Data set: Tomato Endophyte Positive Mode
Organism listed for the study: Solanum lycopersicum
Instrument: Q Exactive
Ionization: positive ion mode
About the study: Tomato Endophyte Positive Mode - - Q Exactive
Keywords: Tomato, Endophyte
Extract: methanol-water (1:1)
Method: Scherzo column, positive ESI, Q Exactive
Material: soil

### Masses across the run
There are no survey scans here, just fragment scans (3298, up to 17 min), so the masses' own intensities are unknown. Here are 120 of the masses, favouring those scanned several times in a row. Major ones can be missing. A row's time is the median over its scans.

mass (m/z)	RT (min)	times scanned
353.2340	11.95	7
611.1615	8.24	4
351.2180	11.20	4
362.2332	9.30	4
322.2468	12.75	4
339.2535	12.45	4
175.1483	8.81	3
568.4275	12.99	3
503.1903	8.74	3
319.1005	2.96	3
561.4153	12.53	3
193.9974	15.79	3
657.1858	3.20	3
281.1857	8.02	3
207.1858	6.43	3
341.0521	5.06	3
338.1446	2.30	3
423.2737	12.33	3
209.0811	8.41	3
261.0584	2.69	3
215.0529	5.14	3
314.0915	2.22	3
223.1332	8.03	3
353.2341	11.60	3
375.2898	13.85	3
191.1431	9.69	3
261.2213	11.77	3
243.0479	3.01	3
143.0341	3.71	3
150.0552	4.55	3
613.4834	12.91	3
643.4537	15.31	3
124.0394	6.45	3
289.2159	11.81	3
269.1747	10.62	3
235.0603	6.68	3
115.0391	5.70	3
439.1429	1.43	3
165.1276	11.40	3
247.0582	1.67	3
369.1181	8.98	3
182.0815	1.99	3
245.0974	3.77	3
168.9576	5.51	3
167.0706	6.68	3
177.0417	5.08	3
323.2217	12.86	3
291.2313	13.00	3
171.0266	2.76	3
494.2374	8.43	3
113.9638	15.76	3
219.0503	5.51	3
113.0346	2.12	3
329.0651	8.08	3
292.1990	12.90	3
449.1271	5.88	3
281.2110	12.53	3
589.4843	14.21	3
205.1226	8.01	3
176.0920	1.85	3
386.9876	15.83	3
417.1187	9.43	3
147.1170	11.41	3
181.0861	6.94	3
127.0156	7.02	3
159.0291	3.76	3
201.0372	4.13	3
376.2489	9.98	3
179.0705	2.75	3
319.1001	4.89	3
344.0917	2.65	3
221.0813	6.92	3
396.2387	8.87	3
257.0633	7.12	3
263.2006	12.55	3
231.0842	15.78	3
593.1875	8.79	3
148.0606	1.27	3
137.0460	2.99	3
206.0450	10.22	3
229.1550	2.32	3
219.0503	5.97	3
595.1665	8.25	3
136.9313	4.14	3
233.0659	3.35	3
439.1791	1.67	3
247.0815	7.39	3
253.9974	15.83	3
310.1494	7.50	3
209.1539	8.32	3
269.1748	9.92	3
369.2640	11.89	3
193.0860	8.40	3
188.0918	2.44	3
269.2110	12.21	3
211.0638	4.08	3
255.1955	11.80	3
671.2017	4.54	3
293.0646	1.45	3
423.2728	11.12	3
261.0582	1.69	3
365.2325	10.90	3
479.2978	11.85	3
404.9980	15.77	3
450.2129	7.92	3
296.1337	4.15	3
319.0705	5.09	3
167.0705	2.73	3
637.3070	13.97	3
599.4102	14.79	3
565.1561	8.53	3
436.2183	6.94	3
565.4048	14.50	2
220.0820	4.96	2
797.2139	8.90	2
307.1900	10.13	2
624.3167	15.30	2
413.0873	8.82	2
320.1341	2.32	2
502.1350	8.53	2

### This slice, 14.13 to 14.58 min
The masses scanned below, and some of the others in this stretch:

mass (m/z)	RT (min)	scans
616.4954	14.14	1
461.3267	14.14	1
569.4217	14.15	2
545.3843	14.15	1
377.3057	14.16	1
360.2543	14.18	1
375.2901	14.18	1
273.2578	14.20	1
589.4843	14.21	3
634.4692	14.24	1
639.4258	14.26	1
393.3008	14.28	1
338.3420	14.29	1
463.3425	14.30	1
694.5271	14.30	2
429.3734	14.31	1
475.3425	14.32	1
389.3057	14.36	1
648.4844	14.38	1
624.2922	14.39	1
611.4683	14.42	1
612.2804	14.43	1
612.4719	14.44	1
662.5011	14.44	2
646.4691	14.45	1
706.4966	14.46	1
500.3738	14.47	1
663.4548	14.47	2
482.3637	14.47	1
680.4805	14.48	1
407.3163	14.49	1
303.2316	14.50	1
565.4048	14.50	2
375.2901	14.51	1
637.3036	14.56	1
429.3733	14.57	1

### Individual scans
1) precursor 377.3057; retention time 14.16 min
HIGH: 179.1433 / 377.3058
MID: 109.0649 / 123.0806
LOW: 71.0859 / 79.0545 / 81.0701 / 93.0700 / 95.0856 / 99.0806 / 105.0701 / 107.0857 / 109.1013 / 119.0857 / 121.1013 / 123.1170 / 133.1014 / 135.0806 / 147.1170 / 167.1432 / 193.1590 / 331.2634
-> Ion C24H41O3+, likely [M+H]+ of C24H40O3; structure open. Confidence 0.87. Class: Fatty Acyls.
Annotated peaks:
- m/z 81.0701 C6H9+
- m/z 95.0856 C7H11+
- m/z 107.0857 C8H11+
- m/z 109.0649 C7H9O+
- m/z 123.0806 C8H11O+
- m/z 179.1433 C12H19O+ (C12H22O2 lost)
- m/z 331.2634 C22H35O2+ (C2H6O lost)
- m/z 377.3058 C24H41O3+ precursor
Structure candidates for C24H40O3 [M+H]+, most likely first:
- CCCCCc1oc(C=CCCCCCCCCC(=O)OCC)c(C)c1C (in silico) (0.16)
- something else (0.84)

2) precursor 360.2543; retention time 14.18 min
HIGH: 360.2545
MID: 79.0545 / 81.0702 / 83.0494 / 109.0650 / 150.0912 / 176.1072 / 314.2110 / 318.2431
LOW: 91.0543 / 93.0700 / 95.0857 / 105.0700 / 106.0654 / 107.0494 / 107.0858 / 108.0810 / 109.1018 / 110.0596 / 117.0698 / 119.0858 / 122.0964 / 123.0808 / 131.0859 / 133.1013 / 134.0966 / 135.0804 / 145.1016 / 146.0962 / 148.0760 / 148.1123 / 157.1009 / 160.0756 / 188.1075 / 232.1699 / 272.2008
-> Best ion formula, uncertain: C22H34NO3+. Confidence 0.63.
Annotated peaks:
- m/z 79.0545 C6H7+
- m/z 81.0702 C6H9+
- m/z 83.0494 C5H7O+
- m/z 91.0543 C7H7+
- m/z 93.0700 C7H9+
- m/z 95.0857 C7H11+
- m/z 105.0700 C8H9+
- m/z 106.0654 C7H8N+
- m/z 107.0494 C7H7O+
- m/z 107.0858 C8H11+
- m/z 108.0810 C7H10N+
- m/z 109.0650 C7H9O+
- m/z 109.1018 C8H13+
- m/z 110.0596 C6H8NO+
- m/z 117.0698 C9H9+
- m/z 119.0858 C9H11+
- m/z 122.0964 C8H12N+
- m/z 123.0808 C8H11O+
- m/z 131.0859 C10H11+
- m/z 133.1013 C10H13+
- m/z 134.0966 C9H12N+
- m/z 135.0804 C9H11O+
- m/z 145.1016 C11H13+
- m/z 146.0962 C10H12N+
- m/z 148.0760 C9H10NO+
- m/z 148.1123 C10H14N+
- m/z 150.0912 C9H12NO+
- m/z 157.1009 C12H13+
- m/z 160.0756 C10H10NO+
- m/z 176.1072 C11H14NO+ (C11H20O2 lost)
- m/z 188.1075 C12H14NO+ (C10H20O2 lost)
- m/z 232.1699 C15H22NO+ (C7H12O2 lost)
- m/z 272.2008 C18H26NO+ (C4H8O2 lost)
- m/z 314.2110 C20H28NO2+ (C2H6O lost)
- m/z 318.2431 C20H32NO2+ (C2H2O lost)
- m/z 360.2545 C22H34NO3+ precursor

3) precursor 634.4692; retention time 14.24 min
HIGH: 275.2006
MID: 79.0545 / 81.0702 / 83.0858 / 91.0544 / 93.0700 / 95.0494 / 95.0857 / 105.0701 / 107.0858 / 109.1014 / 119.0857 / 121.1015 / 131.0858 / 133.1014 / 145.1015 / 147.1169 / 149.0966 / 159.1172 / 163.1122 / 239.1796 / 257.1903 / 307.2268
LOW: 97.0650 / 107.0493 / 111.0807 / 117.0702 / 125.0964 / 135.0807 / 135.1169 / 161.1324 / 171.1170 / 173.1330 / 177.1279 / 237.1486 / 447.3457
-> Best ion formula, uncertain: C37H64NO7+. Confidence 0.60.
Annotated peaks:
- m/z 79.0545 C6H7+
- m/z 81.0702 C6H9+
- m/z 83.0858 C6H11+
- m/z 91.0544 C7H7+
- m/z 93.0700 C7H9+
- m/z 95.0494 C6H7O+
- m/z 95.0857 C7H11+
- m/z 97.0650 C6H9O+
- m/z 105.0701 C8H9+
- m/z 107.0493 C7H7O+
- m/z 107.0858 C8H11+
- m/z 109.1014 C8H13+
- m/z 111.0807 C7H11O+
- m/z 117.0702 C9H9+
- m/z 119.0857 C9H11+
- m/z 121.1015 C9H13+
- m/z 125.0964 C8H13O+
- m/z 131.0858 C10H11+
- m/z 133.1014 C10H13+
- m/z 135.0807 C9H11O+
- m/z 135.1169 C10H15+
- m/z 145.1015 C11H13+
- m/z 147.1169 C11H15+
- m/z 149.0966 C10H13O+
- m/z 159.1172 C12H15+
- m/z 161.1324 C12H17+
- m/z 163.1122 C11H15O+
- m/z 171.1170 C13H15+
- m/z 173.1330 C13H17+
- m/z 177.1279 C12H17O+
- m/z 237.1486 C14H21O3+
- m/z 239.1796 C18H23+
- m/z 257.1903 C18H25O+
- m/z 275.2006 C18H27O2+
- m/z 307.2268 C19H31O3+
- m/z 447.3457 C28H47O4+ (C9H17NO3 lost)

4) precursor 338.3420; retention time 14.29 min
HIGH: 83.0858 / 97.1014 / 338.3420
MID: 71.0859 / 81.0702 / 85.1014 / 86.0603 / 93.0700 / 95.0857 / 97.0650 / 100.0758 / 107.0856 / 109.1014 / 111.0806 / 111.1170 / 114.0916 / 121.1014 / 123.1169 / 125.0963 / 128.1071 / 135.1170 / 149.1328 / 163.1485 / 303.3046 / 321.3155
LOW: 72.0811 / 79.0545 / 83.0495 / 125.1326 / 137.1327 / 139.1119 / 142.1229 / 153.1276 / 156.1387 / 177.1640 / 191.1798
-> Ion C22H44NO+, likely [M+H]+ of C22H43NO; structure open. Confidence 0.98. Class: Fatty Acyls.
Annotated peaks:
- m/z 71.0859 C5H11+
- m/z 72.0811 C4H10N+
- m/z 79.0545 C6H7+
- m/z 81.0702 C6H9+
- m/z 83.0495 C5H7O+
- m/z 83.0858 C6H11+
- m/z 85.1014 C6H13+
- m/z 86.0603 C4H8NO+
- m/z 93.0700 C7H9+
- m/z 95.0857 C7H11+
- m/z 97.0650 C6H9O+
- m/z 97.1014 C7H13+
- m/z 100.0758 C5H10NO+
- m/z 107.0856 C8H11+
- m/z 109.1014 C8H13+
- m/z 111.0806 C7H11O+
- m/z 111.1170 C8H15+
- m/z 114.0916 C6H12NO+
- m/z 121.1014 C9H13+
- m/z 123.1169 C9H15+
- m/z 125.0963 C8H13O+
- m/z 125.1326 C9H17+
- m/z 128.1071 C7H14NO+
- m/z 135.1170 C10H15+
- m/z 137.1327 C10H17+
- m/z 139.1119 C9H15O+ (C13H29N lost)
- m/z 142.1229 C8H16NO+ (C14H28 lost)
- m/z 149.1328 C11H17+
- m/z 153.1276 C10H17O+ (C12H27N lost)
- m/z 156.1387 C9H18NO+ (C13H26 lost)
- m/z 163.1485 C12H19+
- m/z 177.1640 C13H21+
- m/z 303.3046 C22H39+ (H2O + NH3 lost)
- m/z 321.3155 C22H41O+ (NH3 lost)
- m/z 338.3420 C22H44NO+ precursor

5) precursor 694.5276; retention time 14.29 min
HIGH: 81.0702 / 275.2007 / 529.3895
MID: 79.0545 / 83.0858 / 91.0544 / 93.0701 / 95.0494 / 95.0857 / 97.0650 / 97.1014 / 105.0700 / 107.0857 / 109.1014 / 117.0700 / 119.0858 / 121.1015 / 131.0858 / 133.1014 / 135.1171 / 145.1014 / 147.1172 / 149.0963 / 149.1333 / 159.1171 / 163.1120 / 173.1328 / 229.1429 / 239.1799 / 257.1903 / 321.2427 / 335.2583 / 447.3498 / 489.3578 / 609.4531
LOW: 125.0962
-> Best ion formula, uncertain: C40H72NO8+. This scan alone may not settle the call. Confidence 0.79.
Annotated peaks:
- m/z 79.0545 C6H7+
- m/z 81.0702 C6H9+
- m/z 83.0858 C6H11+
- m/z 91.0544 C7H7+
- m/z 93.0701 C7H9+
- m/z 95.0494 C6H7O+
- m/z 95.0857 C7H11+
- m/z 97.0650 C6H9O+
- m/z 97.1014 C7H13+
- m/z 105.0700 C8H9+
- m/z 107.0857 C8H11+
- m/z 109.1014 C8H13+
- m/z 117.0700 C9H9+
- m/z 119.0858 C9H11+
- m/z 121.1015 C9H13+
- m/z 125.0962 C8H13O+
- m/z 131.0858 C10H11+
- m/z 133.1014 C10H13+
- m/z 135.1171 C10H15+
- m/z 145.1014 C11H13+
- m/z 147.1172 C11H15+
- m/z 149.0963 C10H13O+
- m/z 149.1333 C11H17+
- m/z 159.1171 C12H15+
- m/z 163.1120 C11H15O+
- m/z 173.1328 C13H17+
- m/z 229.1429 C12H21O4+
- m/z 239.1799 C18H23+
- m/z 257.1903 C18H25O+
- m/z 275.2007 C18H27O2+
- m/z 321.2427 C20H33O3+
- m/z 335.2583 C21H35O3+
- m/z 489.3578 C30H49O5+
- m/z 609.4531 C39H61O5+

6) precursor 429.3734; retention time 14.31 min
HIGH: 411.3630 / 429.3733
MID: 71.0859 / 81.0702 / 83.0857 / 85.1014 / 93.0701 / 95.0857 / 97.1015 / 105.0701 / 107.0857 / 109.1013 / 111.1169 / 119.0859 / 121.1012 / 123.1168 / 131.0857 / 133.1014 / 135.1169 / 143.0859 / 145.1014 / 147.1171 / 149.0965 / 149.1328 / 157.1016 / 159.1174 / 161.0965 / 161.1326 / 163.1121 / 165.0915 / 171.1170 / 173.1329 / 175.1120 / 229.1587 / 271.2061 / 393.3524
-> [M+H]+ of C29H48O2; a weak lead is CCC(CCC(C)C1CCC2C3C(=O)C=C4CC(O)CCC4(C)C3CCC12C)C(C)C or something close to it. Confidence 0.51. Class: Steroids and steroid derivatives.
Annotated peaks:
- m/z 71.0859 C5H11+
- m/z 81.0702 C6H9+
- m/z 83.0857 C6H11+
- m/z 85.1014 C6H13+
- m/z 93.0701 C7H9+
- m/z 95.0857 C7H11+
- m/z 97.1015 C7H13+
- m/z 105.0701 C8H9+
- m/z 107.0857 C8H11+
- m/z 109.1013 C8H13+
- m/z 111.1169 C8H15+
- m/z 119.0859 C9H11+
- m/z 121.1012 C9H13+
- m/z 123.1168 C9H15+
- m/z 131.0857 C10H11+
- m/z 133.1014 C10H13+
- m/z 135.1169 C10H15+
- m/z 143.0859 C11H11+
- m/z 145.1014 C11H13+
- m/z 147.1171 C11H15+
- m/z 149.0965 C10H13O+
- m/z 149.1328 C11H17+
- m/z 157.1016 C12H13+
- m/z 159.1174 C12H15+
- m/z 161.0965 C11H13O+
- m/z 161.1326 C12H17+
- m/z 163.1121 C11H15O+
- m/z 165.0915 C10H13O2+
- m/z 171.1170 C13H15+
- m/z 173.1329 C13H17+
- m/z 175.1120 C12H15O+
- m/z 229.1587 C16H21O+
- m/z 271.2061 C19H27O+ (C10H22O lost)
- m/z 393.3524 C29H45+ (2 H2O lost)
- m/z 411.3630 C29H47O+ (H2O lost)
- m/z 429.3733 C29H49O2+ precursor
Structure candidates for C29H48O2 [M+H]+, most likely first:
- CCC(CCC(C)C1CCC2C3C(=O)C=C4CC(O)CCC4(C)C3CCC12C)C(C)C (0.19)
- Stigmastane-3,6-dione, CCC(CCC(C)C1CCC2C3CC(=O)C4CC(=O)CCC4(C)C3CCC12C)C(C)C (0.05)
- CCC(CCC(C)C1CCC2C3C(C=O)=C4CC(O)CCC4(C)C3CCC12C)C(C)C (0.05)
- CCC(CCC(C)C1CCC2C3C(=O)C(=O)C4CCCCC4(C)C3CCC12C)C(C)C (0.04)
- CC(C)C(CCO)CCC(C)C1CCC2C3C(=O)C=C4CCCCC4(C)C3CCC12C (0.03)
- something else (0.64)

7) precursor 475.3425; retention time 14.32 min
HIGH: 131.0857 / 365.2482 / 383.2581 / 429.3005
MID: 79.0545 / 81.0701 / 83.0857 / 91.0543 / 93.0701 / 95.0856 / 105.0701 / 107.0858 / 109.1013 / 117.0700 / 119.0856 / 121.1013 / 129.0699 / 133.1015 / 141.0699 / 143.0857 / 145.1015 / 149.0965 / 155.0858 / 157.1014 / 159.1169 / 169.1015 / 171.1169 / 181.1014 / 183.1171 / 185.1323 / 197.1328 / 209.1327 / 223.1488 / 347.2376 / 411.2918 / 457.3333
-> Best ion formula, uncertain: C29H47O5+. Confidence 0.78.
Annotated peaks:
- m/z 79.0545 C6H7+
- m/z 81.0701 C6H9+
- m/z 83.0857 C6H11+
- m/z 91.0543 C7H7+
- m/z 93.0701 C7H9+
- m/z 95.0856 C7H11+
- m/z 105.0701 C8H9+
- m/z 107.0858 C8H11+
- m/z 109.1013 C8H13+
- m/z 117.0700 C9H9+
- m/z 119.0856 C9H11+
- m/z 121.1013 C9H13+
- m/z 129.0699 C10H9+
- m/z 131.0857 C10H11+
- m/z 133.1015 C10H13+
- m/z 141.0699 C11H9+
- m/z 143.0857 C11H11+
- m/z 145.1015 C11H13+
- m/z 149.0965 C10H13O+
- m/z 155.0858 C12H11+
- m/z 157.1014 C12H13+
- m/z 159.1169 C12H15+
- m/z 169.1015 C13H13+
- m/z 171.1169 C13H15+
- m/z 181.1014 C14H13+
- m/z 183.1171 C14H15+
- m/z 185.1323 C14H17+
- m/z 197.1328 C15H17+
- m/z 209.1327 C16H17+
- m/z 223.1488 C17H19+
- m/z 411.2918 C27H39O3+
- m/z 429.3005 C27H41O4+ (C2H6O lost)
- m/z 457.3333 C29H45O4+ (H2O lost)

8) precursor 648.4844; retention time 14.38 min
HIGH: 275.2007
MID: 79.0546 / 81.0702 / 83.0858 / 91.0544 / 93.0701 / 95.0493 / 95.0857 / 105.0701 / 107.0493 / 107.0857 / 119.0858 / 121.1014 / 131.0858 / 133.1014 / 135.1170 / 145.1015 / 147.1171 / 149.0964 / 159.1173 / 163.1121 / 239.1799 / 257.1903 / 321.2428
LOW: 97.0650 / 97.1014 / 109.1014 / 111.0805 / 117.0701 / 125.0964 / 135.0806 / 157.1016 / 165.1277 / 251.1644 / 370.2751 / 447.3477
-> Candidate ion formulas, none certain: C38H66NO7+ 0.83. Assuming C38H66NO7+: peaks explained: 447.3477 C28H47O4+, 370.2751 C24H36NO2+, 321.2428 C20H33O3+, 275.2007 C18H27O2+, 257.1903 C18H25O+, 251.1644 C15H23O3+, 239.1799 C18H23+, 165.1277 C11H17O+, 163.1121 C11H15O+, 159.1173 C12H15+, 157.1016 C12H13+, 149.0964 C10H13O+, 147.1171 C11H15+, 145.1015 C11H13+, 135.1170 C10H15+, 135.0806 C9H11O+, 133.1014 C10H13+, 131.0858 C10H11+, 125.0964 C8H13O+, 121.1014 C9H13+, 119.0858 C9H11+, 117.0701 C9H9+, 111.0805 C7H11O+, 109.1014 C8H13+, 107.0857 C8H11+, 107.0493 C7H7O+, 105.0701 C8H9+, 97.1014 C7H13+, 97.0650 C6H9O+, 95.0857 C7H11+, 95.0493 C6H7O+, 93.0701 C7H9+, 91.0544 C7H7+, 83.0858 C6H11+, 81.0702 C6H9+, 79.0546 C6H7+. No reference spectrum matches.

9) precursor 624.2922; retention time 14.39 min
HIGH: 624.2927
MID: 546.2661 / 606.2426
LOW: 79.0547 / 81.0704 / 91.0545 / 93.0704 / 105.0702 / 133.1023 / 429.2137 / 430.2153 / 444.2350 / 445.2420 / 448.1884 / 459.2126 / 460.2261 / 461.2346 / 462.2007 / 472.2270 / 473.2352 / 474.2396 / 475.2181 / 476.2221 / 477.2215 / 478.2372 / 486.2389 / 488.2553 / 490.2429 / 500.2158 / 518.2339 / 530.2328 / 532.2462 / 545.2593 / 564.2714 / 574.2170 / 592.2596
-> Best ion formula, uncertain: C36H39N4O6+. What was isolated is the M+1 isotope of that ion.

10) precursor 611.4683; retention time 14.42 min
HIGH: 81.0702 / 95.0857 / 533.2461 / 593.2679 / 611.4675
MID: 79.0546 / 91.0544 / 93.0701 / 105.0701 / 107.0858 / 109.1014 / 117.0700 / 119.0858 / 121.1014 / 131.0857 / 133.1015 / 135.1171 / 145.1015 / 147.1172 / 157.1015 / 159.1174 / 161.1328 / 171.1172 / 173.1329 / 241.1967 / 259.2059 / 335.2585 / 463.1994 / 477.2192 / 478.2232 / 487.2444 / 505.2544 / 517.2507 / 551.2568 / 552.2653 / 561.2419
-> Ion formula C39H63O5+; adduct and structure open. This scan alone may not settle the call. Confidence 0.96.
Annotated peaks:
- m/z 79.0546 C6H7+
- m/z 81.0702 C6H9+
- m/z 91.0544 C7H7+
- m/z 93.0701 C7H9+
- m/z 95.0857 C7H11+
- m/z 105.0701 C8H9+
- m/z 107.0858 C8H11+
- m/z 109.1014 C8H13+
- m/z 117.0700 C9H9+
- m/z 119.0858 C9H11+
- m/z 121.1014 C9H13+
- m/z 131.0857 C10H11+
- m/z 133.1015 C10H13+
- m/z 135.1171 C10H15+
- m/z 145.1015 C11H13+
- m/z 147.1172 C11H15+
- m/z 157.1015 C12H13+
- m/z 159.1174 C12H15+
- m/z 161.1328 C12H17+
- m/z 171.1172 C13H15+
- m/z 173.1329 C13H17+
- m/z 259.2059 C18H27O+
- m/z 335.2585 C21H35O3+
- m/z 611.4675 C39H63O5+ precursor

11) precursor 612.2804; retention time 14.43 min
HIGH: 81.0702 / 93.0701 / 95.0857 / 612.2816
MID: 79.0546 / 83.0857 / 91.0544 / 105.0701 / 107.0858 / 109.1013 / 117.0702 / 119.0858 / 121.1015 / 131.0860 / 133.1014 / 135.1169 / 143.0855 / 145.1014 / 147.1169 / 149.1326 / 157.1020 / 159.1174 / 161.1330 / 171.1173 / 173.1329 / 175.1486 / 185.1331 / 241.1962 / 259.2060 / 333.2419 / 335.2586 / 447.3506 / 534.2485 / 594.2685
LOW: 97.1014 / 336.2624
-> Mass differences fit H2O to 594.2685. Candidate ion formulas, none certain: C33H42NO10+ 0.77. Assuming C33H42NO10+: peaks explained: 594.2685 C33H40NO9+, 534.2485 C31H36NO7+, 335.2586 C21H35O3+, 333.2419 C21H33O3+, 259.2060 C18H27O+, 241.1962 C18H25+, 185.1331 C14H17+, 175.1486 C13H19+, 173.1329 C13H17+, 171.1173 C13H15+, 161.1330 C12H17+, 159.1174 C12H15+, 157.1020 C12H13+, 149.1326 C11H17+, 147.1169 C11H15+, 145.1014 C11H13+, 143.0855 C11H11+, 135.1169 C10H15+, 133.1014 C10H13+, 131.0860 C10H11+, 121.1015 C9H13+, 119.0858 C9H11+, 117.0702 C9H9+, 109.1013 C8H13+, 107.0858 C8H11+, 105.0701 C8H9+, 97.1014 C7H13+, 95.0857 C7H11+, 93.0701 C7H9+, 91.0544 C7H7+, 83.0857 C6H11+, 81.0702 C6H9+, 79.0546 C6H7+. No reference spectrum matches.

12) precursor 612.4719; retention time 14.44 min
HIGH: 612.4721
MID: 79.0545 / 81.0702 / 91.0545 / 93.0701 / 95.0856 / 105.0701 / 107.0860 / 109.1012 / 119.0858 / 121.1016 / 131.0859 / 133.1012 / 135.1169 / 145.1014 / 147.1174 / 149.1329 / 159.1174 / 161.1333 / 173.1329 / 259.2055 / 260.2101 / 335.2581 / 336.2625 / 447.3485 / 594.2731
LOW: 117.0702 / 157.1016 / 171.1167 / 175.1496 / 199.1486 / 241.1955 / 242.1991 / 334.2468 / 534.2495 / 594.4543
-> Best ion formula, uncertain: C39H63O5+. What was isolated is the M+1 isotope of that ion. Confidence 0.77.

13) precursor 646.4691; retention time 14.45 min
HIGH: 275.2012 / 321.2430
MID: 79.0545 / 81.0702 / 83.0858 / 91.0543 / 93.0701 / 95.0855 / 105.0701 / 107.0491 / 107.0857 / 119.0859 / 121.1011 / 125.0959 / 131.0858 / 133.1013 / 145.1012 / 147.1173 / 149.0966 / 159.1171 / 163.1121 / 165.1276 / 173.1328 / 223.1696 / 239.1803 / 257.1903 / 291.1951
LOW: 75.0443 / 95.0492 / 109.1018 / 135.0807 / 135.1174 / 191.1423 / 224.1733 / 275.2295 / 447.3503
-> Best ion formula, uncertain: C38H64NO7+. Another ion of the same compound would help confirm this. Confidence 0.67.
Annotated peaks:
- m/z 75.0443 C3H7O2+
- m/z 79.0545 C6H7+
- m/z 81.0702 C6H9+
- m/z 83.0858 C6H11+
- m/z 91.0543 C7H7+
- m/z 93.0701 C7H9+
- m/z 95.0492 C6H7O+
- m/z 95.0855 C7H11+
- m/z 105.0701 C8H9+
- m/z 107.0491 C7H7O+
- m/z 107.0857 C8H11+
- m/z 109.1018 C8H13+
- m/z 119.0859 C9H11+
- m/z 121.1011 C9H13+
- m/z 125.0959 C8H13O+
- m/z 131.0858 C10H11+
- m/z 133.1013 C10H13+
- m/z 135.0807 C9H11O+
- m/z 135.1174 C10H15+
- m/z 145.1012 C11H13+
- m/z 147.1173 C11H15+
- m/z 149.0966 C10H13O+
- m/z 159.1171 C12H15+
- m/z 163.1121 C11H15O+
- m/z 165.1276 C11H17O+
- m/z 173.1328 C13H17+
- m/z 191.1423 C13H19O+
- m/z 223.1696 C14H23O2+
- m/z 239.1803 C18H23+
- m/z 257.1903 C18H25O+
- m/z 275.2012 C18H27O2+
- m/z 291.1951 C18H27O3+
- m/z 321.2430 C20H33O3+

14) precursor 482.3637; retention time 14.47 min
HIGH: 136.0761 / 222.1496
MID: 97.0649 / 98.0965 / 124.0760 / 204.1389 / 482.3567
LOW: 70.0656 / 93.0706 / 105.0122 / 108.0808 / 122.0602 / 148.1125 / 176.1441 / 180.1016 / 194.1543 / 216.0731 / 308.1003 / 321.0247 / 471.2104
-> Best ion formula, uncertain: C31H48NO3+. Another ion of the same compound would help confirm this. Confidence 0.89.
Annotated peaks:
- m/z 97.0649 C6H9O+
- m/z 98.0965 C6H12N+
- m/z 122.0602 C7H8NO+
- m/z 124.0760 C7H10NO+
- m/z 136.0761 C8H10NO+
- m/z 204.1389 C13H18NO+
- m/z 222.1496 C13H20NO2+

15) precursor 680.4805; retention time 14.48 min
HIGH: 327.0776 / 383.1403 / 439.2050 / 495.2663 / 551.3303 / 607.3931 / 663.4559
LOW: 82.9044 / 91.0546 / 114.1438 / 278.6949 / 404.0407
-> Best ion formula, uncertain: C42H67NO4P+. Confidence 0.50. Class: Organic phosphoric acids and derivatives.
Annotated peaks:
- m/z 91.0546 C7H7+
- m/z 327.0776 C18H16O4P+
- m/z 383.1403 C22H24O4P+
- m/z 439.2050 C26H32O4P+
- m/z 495.2663 C30H40O4P+ (C12H27N lost)
- m/z 551.3303 C34H48O4P+ (C8H19N lost)
- m/z 607.3931 C38H56O4P+ (C4H11N lost)
- m/z 663.4559 C42H64O4P+ (NH3 lost)
Structure candidates for C42H63O4P [M+NH4]+, most likely first:
- Tris(2,4-di-tert-butylphenyl)phosphate, CC(C)(C)c1ccc(OP(=O)(Oc2ccc(C(C)(C)C)cc2C(C)(C)C)Oc2ccc(C(C)(C)C)cc2C(C)(C)C)c(C(C)(C)C)c1 (0.19)
- tris[4-(2,4,4-trimethylpentan-2-yl)phenyl] phosphate, CC(C)(C)CC(C)(C)c1ccc(OP(=O)(Oc2ccc(C(C)(C)CC(C)(C)C)cc2)Oc2ccc(C(C)(C)CC(C)(C)C)cc2)cc1 (0.04)
- tris(3,5-ditert-butylphenyl) phosphate, CC(C)(C)c1cc(OP(=O)(Oc2cc(C(C)(C)C)cc(C(C)(C)C)c2)Oc2cc(C(C)(C)C)cc(C(C)(C)C)c2)cc(C(C)(C)C)c1 (0.03)
- something else (0.74)

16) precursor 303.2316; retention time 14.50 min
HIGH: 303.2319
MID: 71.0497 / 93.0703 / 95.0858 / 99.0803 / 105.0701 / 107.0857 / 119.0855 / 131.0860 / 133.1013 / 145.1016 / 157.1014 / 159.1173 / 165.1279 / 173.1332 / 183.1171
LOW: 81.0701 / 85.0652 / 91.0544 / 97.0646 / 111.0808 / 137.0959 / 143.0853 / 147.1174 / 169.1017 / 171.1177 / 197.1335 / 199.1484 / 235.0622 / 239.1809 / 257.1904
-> Best ion formula, uncertain: C20H31O2+. Confidence 0.78.
Annotated peaks:
- m/z 71.0497 C4H7O+
- m/z 81.0701 C6H9+
- m/z 85.0652 C5H9O+
- m/z 91.0544 C7H7+
- m/z 93.0703 C7H9+
- m/z 95.0858 C7H11+
- m/z 97.0646 C6H9O+
- m/z 99.0803 C6H11O+
- m/z 105.0701 C8H9+ (C12H22O2 lost)
- m/z 107.0857 C8H11+ (C12H20O2 lost)
- m/z 111.0808 C7H11O+ (C13H20O lost)
- m/z 119.0855 C9H11+ (C11H20O2 lost)
- m/z 131.0860 C10H11+ (C10H20O2 lost)
- m/z 133.1013 C10H13+ (C10H18O2 lost)
- m/z 137.0959 C9H13O+ (C11H18O lost)
- m/z 143.0853 C11H11+ (C9H20O2 lost)
- m/z 145.1016 C11H13+ (C9H18O2 lost)
- m/z 147.1174 C11H15+ (C9H16O2 lost)
- m/z 157.1014 C12H13+ (C8H18O2 lost)
- m/z 159.1173 C12H15+ (C8H16O2 lost)
- m/z 165.1279 C11H17O+ (C9H14O lost)
- m/z 171.1177 C13H15+ (C7H16O2 lost)
- m/z 173.1332 C13H17+ (C7H14O2 lost)
- m/z 199.1484 C15H19+ (C5H12O2 lost)
- m/z 257.1904 C18H25O+ (C2H6O lost)
- m/z 303.2319 C20H31O2+ precursor

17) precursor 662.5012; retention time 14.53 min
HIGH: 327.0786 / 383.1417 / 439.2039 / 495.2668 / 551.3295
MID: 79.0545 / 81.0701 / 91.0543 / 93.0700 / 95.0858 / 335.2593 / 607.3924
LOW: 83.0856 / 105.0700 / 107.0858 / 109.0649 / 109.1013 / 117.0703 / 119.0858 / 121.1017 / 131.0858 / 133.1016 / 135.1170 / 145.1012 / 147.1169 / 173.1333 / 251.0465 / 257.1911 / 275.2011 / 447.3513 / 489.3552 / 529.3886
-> Best ion formula, uncertain: C39H68NO7+. This scan alone may not settle the call. Some main peaks are unassigned, so the spectrum may be mixed.

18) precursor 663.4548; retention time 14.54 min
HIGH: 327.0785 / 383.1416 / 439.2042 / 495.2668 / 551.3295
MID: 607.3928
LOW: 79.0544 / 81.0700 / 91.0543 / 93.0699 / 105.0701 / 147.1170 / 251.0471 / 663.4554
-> Mass differences fit C4H8 to 607.3928. Low-mass fragments fit 147.1170 C11H15+. Candidate ion formulas, none certain: C42H64O4P+ 0.49. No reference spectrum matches.

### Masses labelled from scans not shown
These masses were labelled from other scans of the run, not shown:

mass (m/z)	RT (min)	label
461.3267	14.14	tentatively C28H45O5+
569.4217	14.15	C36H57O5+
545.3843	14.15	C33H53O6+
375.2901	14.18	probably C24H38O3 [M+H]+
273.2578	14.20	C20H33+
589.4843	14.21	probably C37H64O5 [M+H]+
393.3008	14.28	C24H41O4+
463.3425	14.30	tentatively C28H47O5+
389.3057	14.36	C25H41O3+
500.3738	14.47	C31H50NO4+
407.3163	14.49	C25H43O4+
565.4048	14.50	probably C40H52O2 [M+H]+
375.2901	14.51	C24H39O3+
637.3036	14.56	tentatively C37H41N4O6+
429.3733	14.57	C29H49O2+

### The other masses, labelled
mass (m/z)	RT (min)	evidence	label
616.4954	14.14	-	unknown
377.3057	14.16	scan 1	probably C24H40O3 [M+H]+
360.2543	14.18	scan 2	tentatively C22H34NO3+
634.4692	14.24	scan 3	tentatively C37H64NO7+
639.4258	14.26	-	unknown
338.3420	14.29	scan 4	probably C22H43NO [M+H]+
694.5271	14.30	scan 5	tentatively C40H72NO8+
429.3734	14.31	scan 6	tentatively CCC(CCC(C)C1CCC2C3C(=O)C=C4CC(O)CCC4(C)C3CCC12C)C(C)C or an isomer, C29H48O2 [M+H]+
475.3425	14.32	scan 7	tentatively C29H47O5+
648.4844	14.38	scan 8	unknown
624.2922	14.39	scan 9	perhaps an isotope peak of C36H39N4O6+
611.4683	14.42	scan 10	probably C39H63O5+
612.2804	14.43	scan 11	unknown
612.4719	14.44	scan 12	perhaps an isotope peak of C39H63O5+
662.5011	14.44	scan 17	tentatively C39H68NO7+ (the spectrum may be mixed)
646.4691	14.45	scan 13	tentatively C38H64NO7+
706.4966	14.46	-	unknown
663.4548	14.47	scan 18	unknown
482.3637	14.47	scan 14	tentatively C31H48NO3+
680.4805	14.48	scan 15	tentatively C42H67NO4P+
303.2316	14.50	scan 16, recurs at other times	tentatively C20H31O2+ (perhaps background, or a peak's tail)